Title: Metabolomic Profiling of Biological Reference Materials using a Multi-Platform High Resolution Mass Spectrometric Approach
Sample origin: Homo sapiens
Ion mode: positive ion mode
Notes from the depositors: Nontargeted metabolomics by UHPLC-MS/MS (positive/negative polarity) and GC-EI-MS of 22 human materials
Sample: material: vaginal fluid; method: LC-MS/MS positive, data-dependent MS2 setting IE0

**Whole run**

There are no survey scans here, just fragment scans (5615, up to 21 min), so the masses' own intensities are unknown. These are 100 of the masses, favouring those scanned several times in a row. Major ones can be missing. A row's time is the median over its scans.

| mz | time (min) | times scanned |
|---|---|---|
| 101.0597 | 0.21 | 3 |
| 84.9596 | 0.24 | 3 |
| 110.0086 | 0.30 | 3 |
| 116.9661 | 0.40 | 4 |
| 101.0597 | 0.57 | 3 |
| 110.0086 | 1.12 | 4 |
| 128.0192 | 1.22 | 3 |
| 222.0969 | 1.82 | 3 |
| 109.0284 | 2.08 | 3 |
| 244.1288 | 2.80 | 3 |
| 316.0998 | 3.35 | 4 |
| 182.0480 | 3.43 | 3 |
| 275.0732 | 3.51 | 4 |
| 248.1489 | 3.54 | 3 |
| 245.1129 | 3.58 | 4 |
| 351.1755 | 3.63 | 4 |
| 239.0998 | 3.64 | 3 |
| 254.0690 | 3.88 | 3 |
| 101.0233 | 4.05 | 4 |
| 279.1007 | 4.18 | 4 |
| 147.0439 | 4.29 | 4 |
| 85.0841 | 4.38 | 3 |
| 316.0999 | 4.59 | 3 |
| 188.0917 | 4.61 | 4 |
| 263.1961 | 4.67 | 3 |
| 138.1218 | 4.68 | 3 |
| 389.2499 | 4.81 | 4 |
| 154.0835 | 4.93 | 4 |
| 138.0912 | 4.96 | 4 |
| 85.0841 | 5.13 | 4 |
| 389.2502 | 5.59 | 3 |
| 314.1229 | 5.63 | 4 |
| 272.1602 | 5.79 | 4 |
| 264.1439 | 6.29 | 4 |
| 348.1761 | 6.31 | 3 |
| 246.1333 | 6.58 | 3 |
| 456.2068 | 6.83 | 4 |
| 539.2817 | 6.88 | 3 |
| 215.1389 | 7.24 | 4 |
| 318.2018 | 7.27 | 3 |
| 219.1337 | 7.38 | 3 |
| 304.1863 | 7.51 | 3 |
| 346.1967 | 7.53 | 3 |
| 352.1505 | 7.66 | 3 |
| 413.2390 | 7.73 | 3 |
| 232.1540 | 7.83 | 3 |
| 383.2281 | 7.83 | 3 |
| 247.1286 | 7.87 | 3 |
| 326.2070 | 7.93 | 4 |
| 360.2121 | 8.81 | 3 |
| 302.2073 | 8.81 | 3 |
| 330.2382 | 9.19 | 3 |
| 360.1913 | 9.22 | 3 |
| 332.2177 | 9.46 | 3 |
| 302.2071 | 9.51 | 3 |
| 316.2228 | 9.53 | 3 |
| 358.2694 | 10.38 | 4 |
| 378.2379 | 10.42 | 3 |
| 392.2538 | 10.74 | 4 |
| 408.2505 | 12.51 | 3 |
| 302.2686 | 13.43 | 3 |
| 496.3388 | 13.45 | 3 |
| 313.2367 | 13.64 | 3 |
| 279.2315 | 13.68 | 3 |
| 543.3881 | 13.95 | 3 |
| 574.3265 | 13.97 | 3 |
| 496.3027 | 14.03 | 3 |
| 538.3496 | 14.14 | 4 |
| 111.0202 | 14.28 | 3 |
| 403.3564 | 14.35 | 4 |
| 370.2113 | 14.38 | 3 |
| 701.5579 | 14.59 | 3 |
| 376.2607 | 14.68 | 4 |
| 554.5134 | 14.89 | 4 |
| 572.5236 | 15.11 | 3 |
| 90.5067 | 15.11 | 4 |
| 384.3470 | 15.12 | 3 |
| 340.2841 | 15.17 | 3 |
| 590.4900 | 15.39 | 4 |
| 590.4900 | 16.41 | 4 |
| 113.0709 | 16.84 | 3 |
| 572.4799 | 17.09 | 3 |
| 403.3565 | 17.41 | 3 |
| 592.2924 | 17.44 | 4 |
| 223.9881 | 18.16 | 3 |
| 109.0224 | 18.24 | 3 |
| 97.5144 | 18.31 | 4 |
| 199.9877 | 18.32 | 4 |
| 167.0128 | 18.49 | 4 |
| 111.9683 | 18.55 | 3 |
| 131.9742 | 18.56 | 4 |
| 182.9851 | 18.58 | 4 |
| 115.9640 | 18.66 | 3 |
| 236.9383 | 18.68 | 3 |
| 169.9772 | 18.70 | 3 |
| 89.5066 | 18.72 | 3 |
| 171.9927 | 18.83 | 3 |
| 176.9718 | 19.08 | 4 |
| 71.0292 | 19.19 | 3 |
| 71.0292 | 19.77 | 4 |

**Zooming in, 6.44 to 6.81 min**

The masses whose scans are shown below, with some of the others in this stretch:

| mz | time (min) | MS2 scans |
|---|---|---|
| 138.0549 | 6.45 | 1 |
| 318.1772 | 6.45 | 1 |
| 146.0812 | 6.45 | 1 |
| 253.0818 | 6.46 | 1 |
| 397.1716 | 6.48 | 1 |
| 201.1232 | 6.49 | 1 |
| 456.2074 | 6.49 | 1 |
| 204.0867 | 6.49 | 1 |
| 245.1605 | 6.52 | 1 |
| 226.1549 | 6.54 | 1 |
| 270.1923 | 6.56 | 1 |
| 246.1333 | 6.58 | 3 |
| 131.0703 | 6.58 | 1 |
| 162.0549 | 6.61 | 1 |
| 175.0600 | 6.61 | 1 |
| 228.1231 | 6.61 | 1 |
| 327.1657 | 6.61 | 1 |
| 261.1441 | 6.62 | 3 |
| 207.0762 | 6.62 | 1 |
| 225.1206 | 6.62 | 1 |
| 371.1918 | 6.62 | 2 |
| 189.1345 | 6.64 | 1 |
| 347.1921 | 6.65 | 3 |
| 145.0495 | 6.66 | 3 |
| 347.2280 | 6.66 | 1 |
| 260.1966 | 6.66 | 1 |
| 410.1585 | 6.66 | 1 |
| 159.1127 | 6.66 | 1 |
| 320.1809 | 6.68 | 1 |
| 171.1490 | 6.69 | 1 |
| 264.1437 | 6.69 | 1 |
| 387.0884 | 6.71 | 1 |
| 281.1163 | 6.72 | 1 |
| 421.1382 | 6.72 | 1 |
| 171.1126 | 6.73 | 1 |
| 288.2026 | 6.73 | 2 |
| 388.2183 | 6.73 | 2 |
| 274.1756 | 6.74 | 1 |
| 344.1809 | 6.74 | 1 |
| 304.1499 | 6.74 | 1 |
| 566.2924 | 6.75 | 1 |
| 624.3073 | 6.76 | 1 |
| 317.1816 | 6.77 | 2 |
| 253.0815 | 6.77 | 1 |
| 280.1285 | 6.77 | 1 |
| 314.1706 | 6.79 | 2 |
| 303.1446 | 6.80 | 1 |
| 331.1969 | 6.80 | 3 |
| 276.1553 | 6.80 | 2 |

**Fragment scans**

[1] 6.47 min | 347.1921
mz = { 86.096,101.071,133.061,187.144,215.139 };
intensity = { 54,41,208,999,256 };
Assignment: C14H27N4O6+; most likely C14H26N4O6 as [M+H]+. No structure assigned. Likely class: Polypeptides.
Structure candidates for C14H26N4O6 [M+H]+, most likely first: Thr-Leu-Asn, CC(C)CC(NC(=O)C(N)C(C)O)C(=O)NC(CC(N)=O)C(=O)O 0.12; Thr-Ile-Asn, CCC(C)C(NC(=O)C(N)C(C)O)C(=O)NC(CC(N)=O)C(=O)O 0.03; other 0.85
Peak formulas, by exact mass: 215.139: C10H19N2O3+ (loss of C4H8N2O3); 187.144: C9H19N2O2+ (loss of C5H8N2O4); 133.061: C4H9N2O3+; 101.071: C4H9N2O+; 86.096: C5H12N+

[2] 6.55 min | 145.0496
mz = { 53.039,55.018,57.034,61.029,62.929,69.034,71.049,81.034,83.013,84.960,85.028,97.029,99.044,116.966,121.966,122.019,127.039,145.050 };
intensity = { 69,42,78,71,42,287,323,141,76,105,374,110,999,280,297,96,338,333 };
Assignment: Level 3: related to the [M+H-H2O]+ ion of Monomethyl glutaric acid, COC(=O)CCCC(=O)O, with +O (+15.9949 Da). Ion formula C6H9O4+. The scaffold is a hypothesis.
Peak formulas, by exact mass: 145.050: precursor; 127.039: C6H7O3+ (loss of H2O); 99.044: C5H7O2+ (loss of CH2O2); 97.029: C5H5O2+ (loss of CH4O2); 85.028: C4H5O2+ (loss of C2H4O2); 81.034: C5H5O+ (loss of CH2O2 + H2O); 71.049: C4H7O+ (loss of C2H2O3); 69.034: C4H5O+ (loss of C2H4O3); 61.029: C2H5O2+ (loss of C4H4O2); 57.034: C3H5O+ (loss of C3H4O3); 55.018: C3H3O+ (loss of C3H6O3); 53.039: C4H5+ (loss of C2H4O4)

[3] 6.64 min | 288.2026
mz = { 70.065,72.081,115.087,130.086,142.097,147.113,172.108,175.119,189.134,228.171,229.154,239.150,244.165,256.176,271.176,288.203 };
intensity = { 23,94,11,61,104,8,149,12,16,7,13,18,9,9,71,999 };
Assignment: C12H26N5O3+; most likely C12H25N5O3 as [M+H]+. No structure assigned. Likely class: Carboxylic acids and derivatives.
Peak formulas, by exact mass: 288.203: precursor; 271.176: C12H23N4O3+ (loss of NH3); 256.176: C11H22N5O2+ (loss of CH4O); 244.165: C11H22N3O3+ (loss of CH4N2); 239.150: C11H19N4O2+; 229.154: C11H21N2O3+ (loss of CH5N3); 228.171: C11H22N3O2+ (loss of CH4N2O); 189.134: C7H17N4O2+ (loss of C5H9NO); 175.119: C6H15N4O2+ (loss of C6H11NO); 172.108: C7H14N3O2+ (loss of C5H12N2O); 147.113: C6H15N2O2+ (loss of C6H11N3O); 142.097: C6H12N3O+ (loss of C6H14N2O2); 130.086: C6H12NO2+ (loss of C6H14N4O); 115.087: C5H11N2O+ (loss of C7H15N3O2); 72.081: C4H10N+; 70.065: C4H8N+

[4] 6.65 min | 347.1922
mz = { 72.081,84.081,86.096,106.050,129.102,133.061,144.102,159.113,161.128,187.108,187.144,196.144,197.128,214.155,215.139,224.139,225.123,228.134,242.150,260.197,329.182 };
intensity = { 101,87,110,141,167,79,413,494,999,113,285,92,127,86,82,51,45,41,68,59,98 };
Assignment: C14H27N4O6+; most likely C14H26N4O6 as [M+H]+. No structure assigned.
Peak formulas, by exact mass: 329.182: C14H25N4O5+ (loss of H2O); 260.197: C12H26N3O3+ (loss of C2HNO3); 242.150: C11H20N3O3+ (loss of C3H7NO3); 228.134: C10H18N3O3+ (loss of C4H9NO3); 225.123: C11H17N2O3+ (loss of C3H10N2O3); 224.139: C11H18N3O2+ (loss of C3H9NO4); 215.139: C10H19N2O3+ (loss of C4H8N2O3); 214.155: C10H20N3O2+ (loss of C4H7NO4); 197.128: C10H17N2O2+ (loss of C4H10N2O4); 196.144: C10H18N3O+ (loss of C4H9NO5); 187.144: C9H19N2O2+ (loss of C5H8N2O4); 187.108: C8H15N2O3+ (loss of C6H12N2O3); 161.128: C7H17N2O2+ (loss of C7H10N2O4); 159.113: C7H15N2O2+ (loss of C7H12N2O4); 144.102: C7H14NO2+; 133.061: C4H9N2O3+; 129.102: C6H13N2O+; 106.050: C3H8NO3+; 86.096: C5H12N+; 84.081: C5H10N+; 72.081: C4H10N+

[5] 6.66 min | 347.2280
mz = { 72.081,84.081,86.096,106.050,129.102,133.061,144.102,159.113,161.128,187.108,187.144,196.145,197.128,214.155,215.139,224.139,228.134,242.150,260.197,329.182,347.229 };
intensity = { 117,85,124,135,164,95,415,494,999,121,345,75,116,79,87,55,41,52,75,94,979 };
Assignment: C15H31N4O5+; most likely C15H30N4O5 as [M+H]+. No structure assigned.
Peak formulas, by exact mass: 347.229: precursor; 260.197: C12H26N3O3+ (loss of C3H5NO2); 242.150: C11H20N3O3+ (loss of C4H11NO2); 228.134: C10H18N3O3+ (loss of C5H13NO2); 215.139: C10H19N2O3+ (loss of C5H12N2O2); 214.155: C10H20N3O2+ (loss of C5H11NO3); 197.128: C10H17N2O2+ (loss of C5H14N2O3); 196.145: C10H18N3O+ (loss of C5H13NO4); 187.144: C9H19N2O2+ (loss of C6H12N2O3); 187.108: C8H15N2O3+ (loss of C7H16N2O2); 161.128: C7H17N2O2+ (loss of C8H14N2O3); 159.113: C7H15N2O2+ (loss of C8H16N2O3); 144.102: C7H14NO2+; 133.061: C4H9N2O3+; 129.102: C6H13N2O+; 106.050: C3H8NO3+; 86.096: C5H12N+; 84.081: C5H10N+; 72.081: C4H10N+

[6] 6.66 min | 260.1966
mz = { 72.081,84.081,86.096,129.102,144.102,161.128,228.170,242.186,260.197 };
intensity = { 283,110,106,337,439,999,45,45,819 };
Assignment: C12H26N3O3+; most likely C12H25N3O3 as [M+H]+. No structure assigned. Likely class: Carboxylic acids and derivatives.
Peak formulas, by exact mass: 260.197: precursor; 242.186: C12H24N3O2+ (loss of H2O); 228.170: C11H22N3O2+ (loss of CH4O); 161.128: C7H17N2O2+ (loss of C5H9NO); 144.102: C7H14NO2+ (loss of C5H12N2O); 129.102: C6H13N2O+ (loss of C6H13NO2); 86.096: C5H12N+ (loss of C7H14N2O3); 84.081: C5H10N+ (loss of C7H16N2O3); 72.081: C4H10N+ (loss of C8H16N2O3)

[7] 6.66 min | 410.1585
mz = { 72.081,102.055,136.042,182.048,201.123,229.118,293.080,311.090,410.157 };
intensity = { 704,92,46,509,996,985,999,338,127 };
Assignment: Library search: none. Tentative formulas, best first: C15H28N3O8S+, score 0.22. Low-mass fragments fit 102.055 C4H8NO2+, 72.081 C4H10N+.

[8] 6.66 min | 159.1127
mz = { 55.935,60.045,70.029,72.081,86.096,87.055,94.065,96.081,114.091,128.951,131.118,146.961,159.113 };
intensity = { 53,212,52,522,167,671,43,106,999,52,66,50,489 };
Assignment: Composition C7H15N2O2+; not identified further.
Peak formulas, by exact mass: 159.113: precursor; 131.118: C6H15N2O+ (loss of CO); 114.091: C6H12NO+ (loss of CH3NO); 96.081: C6H10N+ (loss of CH5NO2); 94.065: C6H8N+; 87.055: C3H7N2O+ (loss of C4H8O); 86.096: C5H12N+ (loss of C2H3NO2); 72.081: C4H10N+ (loss of C3H5NO2); 70.029: C3H4NO+ (loss of C4H11NO); 60.045: C2H6NO+ (loss of C5H9NO)

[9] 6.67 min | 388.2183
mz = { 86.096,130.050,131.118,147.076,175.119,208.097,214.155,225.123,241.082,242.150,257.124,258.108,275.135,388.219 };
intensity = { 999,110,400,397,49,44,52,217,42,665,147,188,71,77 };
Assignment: [M+H]+ of C16H29N5O6; a weak lead is Leu-Gln-Gln, CC(C)CC(N)C(=O)NC(CCC(N)=O)C(=O)NC(CCC(N)=O)C(=O)O or something close to it. Likely class: Polypeptides.
Structure candidates for C16H29N5O6 [M+H]+, most likely first: Leu-Gln-Gln, CC(C)CC(N)C(=O)NC(CCC(N)=O)C(=O)NC(CCC(N)=O)C(=O)O 0.18; other 0.82
Peak formulas, by exact mass: 388.219: precursor; 275.135: C10H19N4O5+ (loss of C6H11NO); 258.108: C10H16N3O5+ (loss of C6H14N2O); 257.124: C10H17N4O4+ (loss of C6H13NO2); 242.150: C11H20N3O3+ (loss of C5H10N2O3); 241.082: C10H13N2O5+ (loss of C6H17N3O); 225.123: C11H17N2O3+ (loss of C5H13N3O3); 214.155: C10H20N3O2+ (loss of C6H10N2O4); 208.097: C11H14NO3+ (loss of C5H16N4O3); 175.119: C6H15N4O2+; 147.076: C5H11N2O3+; 131.118: C6H15N2O+; 130.050: C5H8NO3+; 86.096: C5H12N+

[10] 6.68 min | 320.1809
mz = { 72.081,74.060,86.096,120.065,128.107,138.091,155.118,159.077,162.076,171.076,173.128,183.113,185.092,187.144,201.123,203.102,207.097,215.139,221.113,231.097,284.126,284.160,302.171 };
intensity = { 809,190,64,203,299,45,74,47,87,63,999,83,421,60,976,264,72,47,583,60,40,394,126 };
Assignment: C13H26N3O6+; most likely C13H25N3O6 as [M+H]+. No structure assigned. Likely class: Polypeptides.
Structure candidates for C13H25N3O6 [M+H]+, most likely first: Val-Thr-Thr, CC(C)C(N)C(=O)NC(C(=O)NC(C(=O)O)C(C)O)C(C)O 0.48; other 0.52
Peak formulas, by exact mass: 302.171: C13H24N3O5+ (loss of H2O); 284.160: C13H22N3O4+ (loss of 2 H2O); 231.097: C9H15N2O5+ (loss of C4H11NO); 221.113: C8H17N2O5+ (loss of C5H9NO); 215.139: C10H19N2O3+ (loss of C3H7NO3); 207.097: C7H15N2O5+ (loss of C6H11NO); 203.102: C8H15N2O4+ (loss of C5H11NO2); 201.123: C9H17N2O3+ (loss of C4H9NO3); 187.144: C9H19N2O2+ (loss of C4H7NO4); 185.092: C8H13N2O3+ (loss of C5H13NO3); 183.113: C9H15N2O2+ (loss of C4H11NO4); 173.128: C8H17N2O2+ (loss of C5H9NO4); 171.076: C7H11N2O3+ (loss of C6H15NO3); 162.076: C6H12NO4+ (loss of C7H14N2O2); 159.077: C6H11N2O3+ (loss of C7H15NO3); 155.118: C8H15N2O+ (loss of C5H11NO5); 138.091: C8H12NO+ (loss of C5H14N2O5); 128.107: C7H14NO+ (loss of C6H12N2O5); 120.065: C4H10NO3+; 86.096: C5H12N+; 74.060: C3H8NO+; 72.081: C4H10N+

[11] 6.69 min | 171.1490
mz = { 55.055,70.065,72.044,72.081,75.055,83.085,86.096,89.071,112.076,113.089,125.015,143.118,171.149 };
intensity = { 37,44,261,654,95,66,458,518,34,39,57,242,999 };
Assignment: C9H19N2O+; most likely C9H18N2O as [M+H]+. No structure assigned.
Structure candidates for C9H18N2O [M+H]+, most likely first: 3-Cyclohexyl-1,1-dimethylurea, CN(C)C(=O)NC1CCCCC1 0.17; other 0.83
Peak formulas, by exact mass: 171.149: precursor; 143.118: C7H15N2O+ (loss of C2H4); 112.076: C6H10NO+ (loss of C3H9N); 89.071: C3H9N2O+ (loss of C6H10); 86.096: C5H12N+ (loss of C4H7NO); 83.085: C6H11+ (loss of C3H8N2O); 75.055: C2H7N2O+ (loss of C7H12); 72.081: C4H10N+ (loss of C5H9NO); 72.044: C3H6NO+ (loss of C6H13N); 70.065: C4H8N+ (loss of C5H11NO); 55.055: C4H7+ (loss of C5H12N2O)

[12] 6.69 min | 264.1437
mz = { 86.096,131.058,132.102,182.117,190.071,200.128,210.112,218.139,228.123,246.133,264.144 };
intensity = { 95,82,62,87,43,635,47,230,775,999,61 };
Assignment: Level 3: related to the [M+H]+ ion of a known compound, CC(C)CC(NC(C=O)C(O)C(O)C(O)CO)C(=O)O, with -CH2O (-30.0106 Da). Ion C11H22NO6+, neutral C11H21NO6. The scaffold is a hypothesis.
Peak formulas, by exact mass: 264.144: precursor; 246.133: C11H20NO5+ (loss of H2O); 228.123: C11H18NO4+ (loss of 2 H2O); 218.139: C10H20NO4+ (loss of CH2O2); 210.112: C11H16NO3+ (loss of 3 H2O); 200.128: C10H18NO3+ (loss of CH2O2 + H2O); 190.071: C7H12NO5+ (loss of C4H10O); 182.117: C10H16NO2+; 132.102: C6H14NO2+ (loss of C5H8O4); 86.096: C5H12N+ (loss of C6H10O6)

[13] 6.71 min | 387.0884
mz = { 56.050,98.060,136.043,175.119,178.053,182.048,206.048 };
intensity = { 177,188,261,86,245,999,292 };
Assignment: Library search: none. Tentative formulas, best first: C12H23N2O8S2+, score 0.41. Low-mass fragments fit 98.060 C5H8NO+, 56.050 C3H6N+.

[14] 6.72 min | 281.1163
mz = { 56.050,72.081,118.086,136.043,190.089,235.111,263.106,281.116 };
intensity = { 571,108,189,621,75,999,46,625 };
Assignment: [M+H]+ of C10H20N2O5S; a weak lead is CC(C)C(NC(=O)C(N)CCS(C)(=O)=O)C(=O)O or something close to it. Likely class: Carboxylic acids and derivatives.
Peak formulas, by exact mass: 281.116: precursor; 263.106: C10H19N2O4S+ (loss of H2O); 235.111: C9H19N2O3S+ (loss of CH2O2); 190.089: C8H16NO2S+ (loss of C2H5NO3); 136.043: C4H10NO2S+ (loss of C6H11NO3); 118.086: C5H12NO2+ (loss of C5H9NO3S); 72.081: C4H10N+; 56.050: C3H6N+

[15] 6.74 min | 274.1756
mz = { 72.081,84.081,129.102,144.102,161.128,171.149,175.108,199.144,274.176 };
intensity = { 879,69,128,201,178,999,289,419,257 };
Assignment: [M+H]+ of C12H23N3O4; a weak lead is Val-Val-Gly, CC(C)C(N)C(=O)NC(C(=O)NCC(=O)O)C(C)C or something close to it.
Peak formulas, by exact mass: 274.176: precursor; 199.144: C10H19N2O2+ (loss of C2H5NO2); 175.108: C7H15N2O3+ (loss of C5H9NO); 171.149: C9H19N2O+ (loss of C3H5NO3); 161.128: C7H17N2O2+ (loss of C5H7NO2); 144.102: C7H14NO2+ (loss of C5H10N2O2); 129.102: C6H13N2O+ (loss of C6H11NO3); 84.081: C5H10N+ (loss of C7H14N2O4); 72.081: C4H10N+

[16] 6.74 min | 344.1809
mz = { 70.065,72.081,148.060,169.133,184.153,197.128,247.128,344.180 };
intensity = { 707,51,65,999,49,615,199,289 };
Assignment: [M+H]+ of C15H25N3O6; a weak lead is Pro-Val-Glu, CC(C)C(NC(=O)C1CCCN1)C(=O)NC(CCC(=O)O)C(=O)O or something close to it.
Structure candidates for C15H25N3O6 [M+H]+, most likely first: Pro-Val-Glu, CC(C)C(NC(=O)C1CCCN1)C(=O)NC(CCC(=O)O)C(=O)O 0.36; other 0.64
Peak formulas, by exact mass: 344.180: precursor; 247.128: C10H19N2O5+ (loss of C5H7NO); 197.128: C10H17N2O2+ (loss of C5H9NO4); 169.133: C9H17N2O+ (loss of C6H9NO5); 148.060: C5H10NO4+ (loss of C10H16N2O2); 72.081: C4H10N+; 70.065: C4H8N+

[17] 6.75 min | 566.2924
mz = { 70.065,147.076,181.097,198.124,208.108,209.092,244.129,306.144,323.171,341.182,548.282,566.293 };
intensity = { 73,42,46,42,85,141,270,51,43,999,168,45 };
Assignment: C25H40N7O8+; most likely C25H39N7O8 as [M+H]+. No structure assigned. Likely class: Polypeptides.
Structure candidates for C25H39N7O8 [M+H]+, most likely first: NC(=O)CCC(N)C(=O)N1CCCC1C(=O)N1CCCC1C(=O)N1CCCC1C(=O)NC(CCC(N)=O)C(=O)O (in silico) 0.18; other 0.82
Peak formulas, by exact mass: 566.293: precursor; 548.282: C25H38N7O7+ (loss of H2O); 341.182: C15H25N4O5+; 306.144: C15H20N3O4+; 244.129: C10H18N3O4+; 209.092: C10H13N2O3+; 208.108: C10H14N3O2+; 198.124: C9H16N3O2+; 181.097: C9H13N2O2+; 147.076: C5H11N2O3+; 70.065: C4H8N+

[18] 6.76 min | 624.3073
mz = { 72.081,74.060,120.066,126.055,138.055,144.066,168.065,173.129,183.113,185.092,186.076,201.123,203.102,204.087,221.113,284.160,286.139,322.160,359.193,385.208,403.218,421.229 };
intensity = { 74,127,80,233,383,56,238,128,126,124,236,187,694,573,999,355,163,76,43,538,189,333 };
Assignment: C25H46N5O13+; most likely C25H45N5O13 as [M+H]+. No structure assigned. Likely class: Carboxylic acids and derivatives.
Peak formulas, by exact mass: 421.229: C17H33N4O8+; 359.193: C15H27N4O6+; 286.139: C12H20N3O5+; 284.160: C13H22N3O4+; 221.113: C8H17N2O5+; 204.087: C8H14NO5+; 203.102: C8H15N2O4+; 201.123: C9H17N2O3+; 186.076: C8H12NO4+; 185.092: C8H13N2O3+; 183.113: C9H15N2O2+; 173.129: C8H17N2O2+; 168.065: C8H10NO3+; 144.066: C6H10NO3+; 138.055: C7H8NO2+; 126.055: C6H8NO2+; 120.066: C4H10NO3+; 74.060: C3H8NO+; 72.081: C4H10N+

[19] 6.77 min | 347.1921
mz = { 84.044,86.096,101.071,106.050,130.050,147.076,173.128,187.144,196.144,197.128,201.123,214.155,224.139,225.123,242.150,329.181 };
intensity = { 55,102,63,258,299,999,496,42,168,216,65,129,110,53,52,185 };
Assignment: C14H27N4O6+; most likely C14H26N4O6 as [M+H]+. No structure assigned.
Peak formulas, by exact mass: 329.181: C14H25N4O5+ (loss of H2O); 242.150: C11H20N3O3+ (loss of C3H7NO3); 225.123: C11H17N2O3+ (loss of C3H10N2O3); 224.139: C11H18N3O2+ (loss of C3H9NO4); 214.155: C10H20N3O2+ (loss of C4H7NO4); 201.123: C9H17N2O3+ (loss of C5H10N2O3); 197.128: C10H17N2O2+ (loss of C4H10N2O4); 196.144: C10H18N3O+ (loss of C4H9NO5); 187.144: C9H19N2O2+ (loss of C5H8N2O4); 173.128: C8H17N2O2+ (loss of C6H10N2O4); 147.076: C5H11N2O3+; 130.050: C5H8NO3+; 106.050: C3H8NO3+; 101.071: C4H9N2O+; 86.096: C5H12N+; 84.044: C4H6NO+

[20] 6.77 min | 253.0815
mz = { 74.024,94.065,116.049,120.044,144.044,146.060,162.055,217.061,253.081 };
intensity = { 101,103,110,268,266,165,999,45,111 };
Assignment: C11H13N2O5+; most likely C11H12N2O5 as [M+H]+. No structure assigned.
Structure candidates for C11H12N2O5 [M+H]+, most likely first: NC(CC(=O)Nc1ccccc1C(=O)O)C(=O)O (in silico) 0.11; 2-[(2-aminobenzoyl)amino]butanedioic acid, Nc1ccccc1C(=O)NC(CC(=O)O)C(=O)O 0.11; 2-amino-4-[2-(carboxyamino)phenyl]-4-oxobutanoic acid, NC(CC(=O)c1ccccc1NC(=O)O)C(=O)O 0.04; other 0.74
Peak formulas, by exact mass: 253.081: precursor; 217.061: C11H9N2O3+ (loss of 2 H2O); 162.055: C9H8NO2+ (loss of C2H5NO3); 146.060: C9H8NO+ (loss of C2H5NO4); 144.044: C9H6NO+ (loss of C2H7NO4); 120.044: C7H6NO+ (loss of C4H7NO4); 116.049: C8H6N+ (loss of C3H7NO5); 94.065: C6H8N+ (loss of C5H5NO5); 74.024: C2H4NO2+ (loss of C9H9NO3)

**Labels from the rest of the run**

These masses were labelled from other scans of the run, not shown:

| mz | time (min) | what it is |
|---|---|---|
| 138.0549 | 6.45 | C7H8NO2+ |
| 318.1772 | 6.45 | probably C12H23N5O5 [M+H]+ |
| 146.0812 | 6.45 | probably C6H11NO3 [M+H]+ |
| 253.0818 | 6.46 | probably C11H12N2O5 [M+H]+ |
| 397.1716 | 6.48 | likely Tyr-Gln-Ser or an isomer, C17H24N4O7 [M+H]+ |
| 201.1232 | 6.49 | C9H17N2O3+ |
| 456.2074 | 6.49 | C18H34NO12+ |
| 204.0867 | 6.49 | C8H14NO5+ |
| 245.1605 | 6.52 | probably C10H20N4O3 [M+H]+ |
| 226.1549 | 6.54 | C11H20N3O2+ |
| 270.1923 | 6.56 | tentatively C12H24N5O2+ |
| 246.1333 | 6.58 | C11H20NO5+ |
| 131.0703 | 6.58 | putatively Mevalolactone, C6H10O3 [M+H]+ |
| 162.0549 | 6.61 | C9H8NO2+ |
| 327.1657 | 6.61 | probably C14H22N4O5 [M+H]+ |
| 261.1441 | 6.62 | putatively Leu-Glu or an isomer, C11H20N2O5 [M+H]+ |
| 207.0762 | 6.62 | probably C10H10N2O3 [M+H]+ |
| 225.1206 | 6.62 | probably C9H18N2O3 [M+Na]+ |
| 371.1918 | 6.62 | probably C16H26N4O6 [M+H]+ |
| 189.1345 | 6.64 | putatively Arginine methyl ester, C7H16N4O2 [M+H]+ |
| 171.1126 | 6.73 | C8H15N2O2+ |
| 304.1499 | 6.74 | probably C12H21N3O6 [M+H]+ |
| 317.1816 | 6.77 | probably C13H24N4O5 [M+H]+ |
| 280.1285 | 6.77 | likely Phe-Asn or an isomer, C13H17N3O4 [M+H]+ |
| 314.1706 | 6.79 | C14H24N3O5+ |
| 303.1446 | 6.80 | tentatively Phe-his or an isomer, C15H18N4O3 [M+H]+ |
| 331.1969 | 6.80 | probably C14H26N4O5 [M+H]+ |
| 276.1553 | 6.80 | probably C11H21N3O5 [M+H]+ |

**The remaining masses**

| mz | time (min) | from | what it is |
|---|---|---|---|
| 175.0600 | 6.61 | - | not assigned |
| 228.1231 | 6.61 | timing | probably [M+H-2H2O]+ of the molecule that gives 264.1437 (C11H21NO6) |
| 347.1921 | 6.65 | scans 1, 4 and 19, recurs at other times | probably C14H26N4O6 [M+H]+ (perhaps background, or a peak's tail) |
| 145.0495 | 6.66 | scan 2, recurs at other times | C6H9O4+ (perhaps background, or a peak's tail) |
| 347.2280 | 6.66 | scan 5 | probably C15H30N4O5 [M+H]+ |
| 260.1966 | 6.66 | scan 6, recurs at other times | probably C12H25N3O3 [M+H]+ (perhaps background, or a peak's tail) |
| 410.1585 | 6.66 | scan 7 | not assigned |
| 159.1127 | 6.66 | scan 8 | C7H15N2O2+ |
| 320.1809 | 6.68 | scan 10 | probably C13H25N3O6 [M+H]+ |
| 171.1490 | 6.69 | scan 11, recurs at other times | probably C9H18N2O [M+H]+ (perhaps background, or a peak's tail) |
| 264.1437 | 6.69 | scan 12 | probably C11H21NO6 [M+H]+ |
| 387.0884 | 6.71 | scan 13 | not assigned |
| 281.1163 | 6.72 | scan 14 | tentatively CC(C)C(NC(=O)C(N)CCS(C)(=O)=O)C(=O)O or an isomer, C10H20N2O5S [M+H]+ |
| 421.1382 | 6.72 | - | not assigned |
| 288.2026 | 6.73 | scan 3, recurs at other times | probably C12H25N5O3 [M+H]+ (perhaps background, or a peak's tail) |
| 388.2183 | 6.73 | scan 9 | tentatively Leu-Gln-Gln or an isomer, C16H29N5O6 [M+H]+ |
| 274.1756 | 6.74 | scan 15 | tentatively Val-Val-Gly or an isomer, C12H23N3O4 [M+H]+ |
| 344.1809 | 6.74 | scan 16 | tentatively Pro-Val-Glu or an isomer, C15H25N3O6 [M+H]+ |
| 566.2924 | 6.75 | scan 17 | probably C25H39N7O8 [M+H]+ |
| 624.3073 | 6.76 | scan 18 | probably C25H45N5O13 [M+H]+ |
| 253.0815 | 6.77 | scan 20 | probably C11H12N2O5 [M+H]+ |

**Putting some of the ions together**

- At 6.69 min, 2 masses probably come from one molecule, C11H21NO6: 264.1437 [M+H]+ and 228.1231 [M+H-2H2O]+.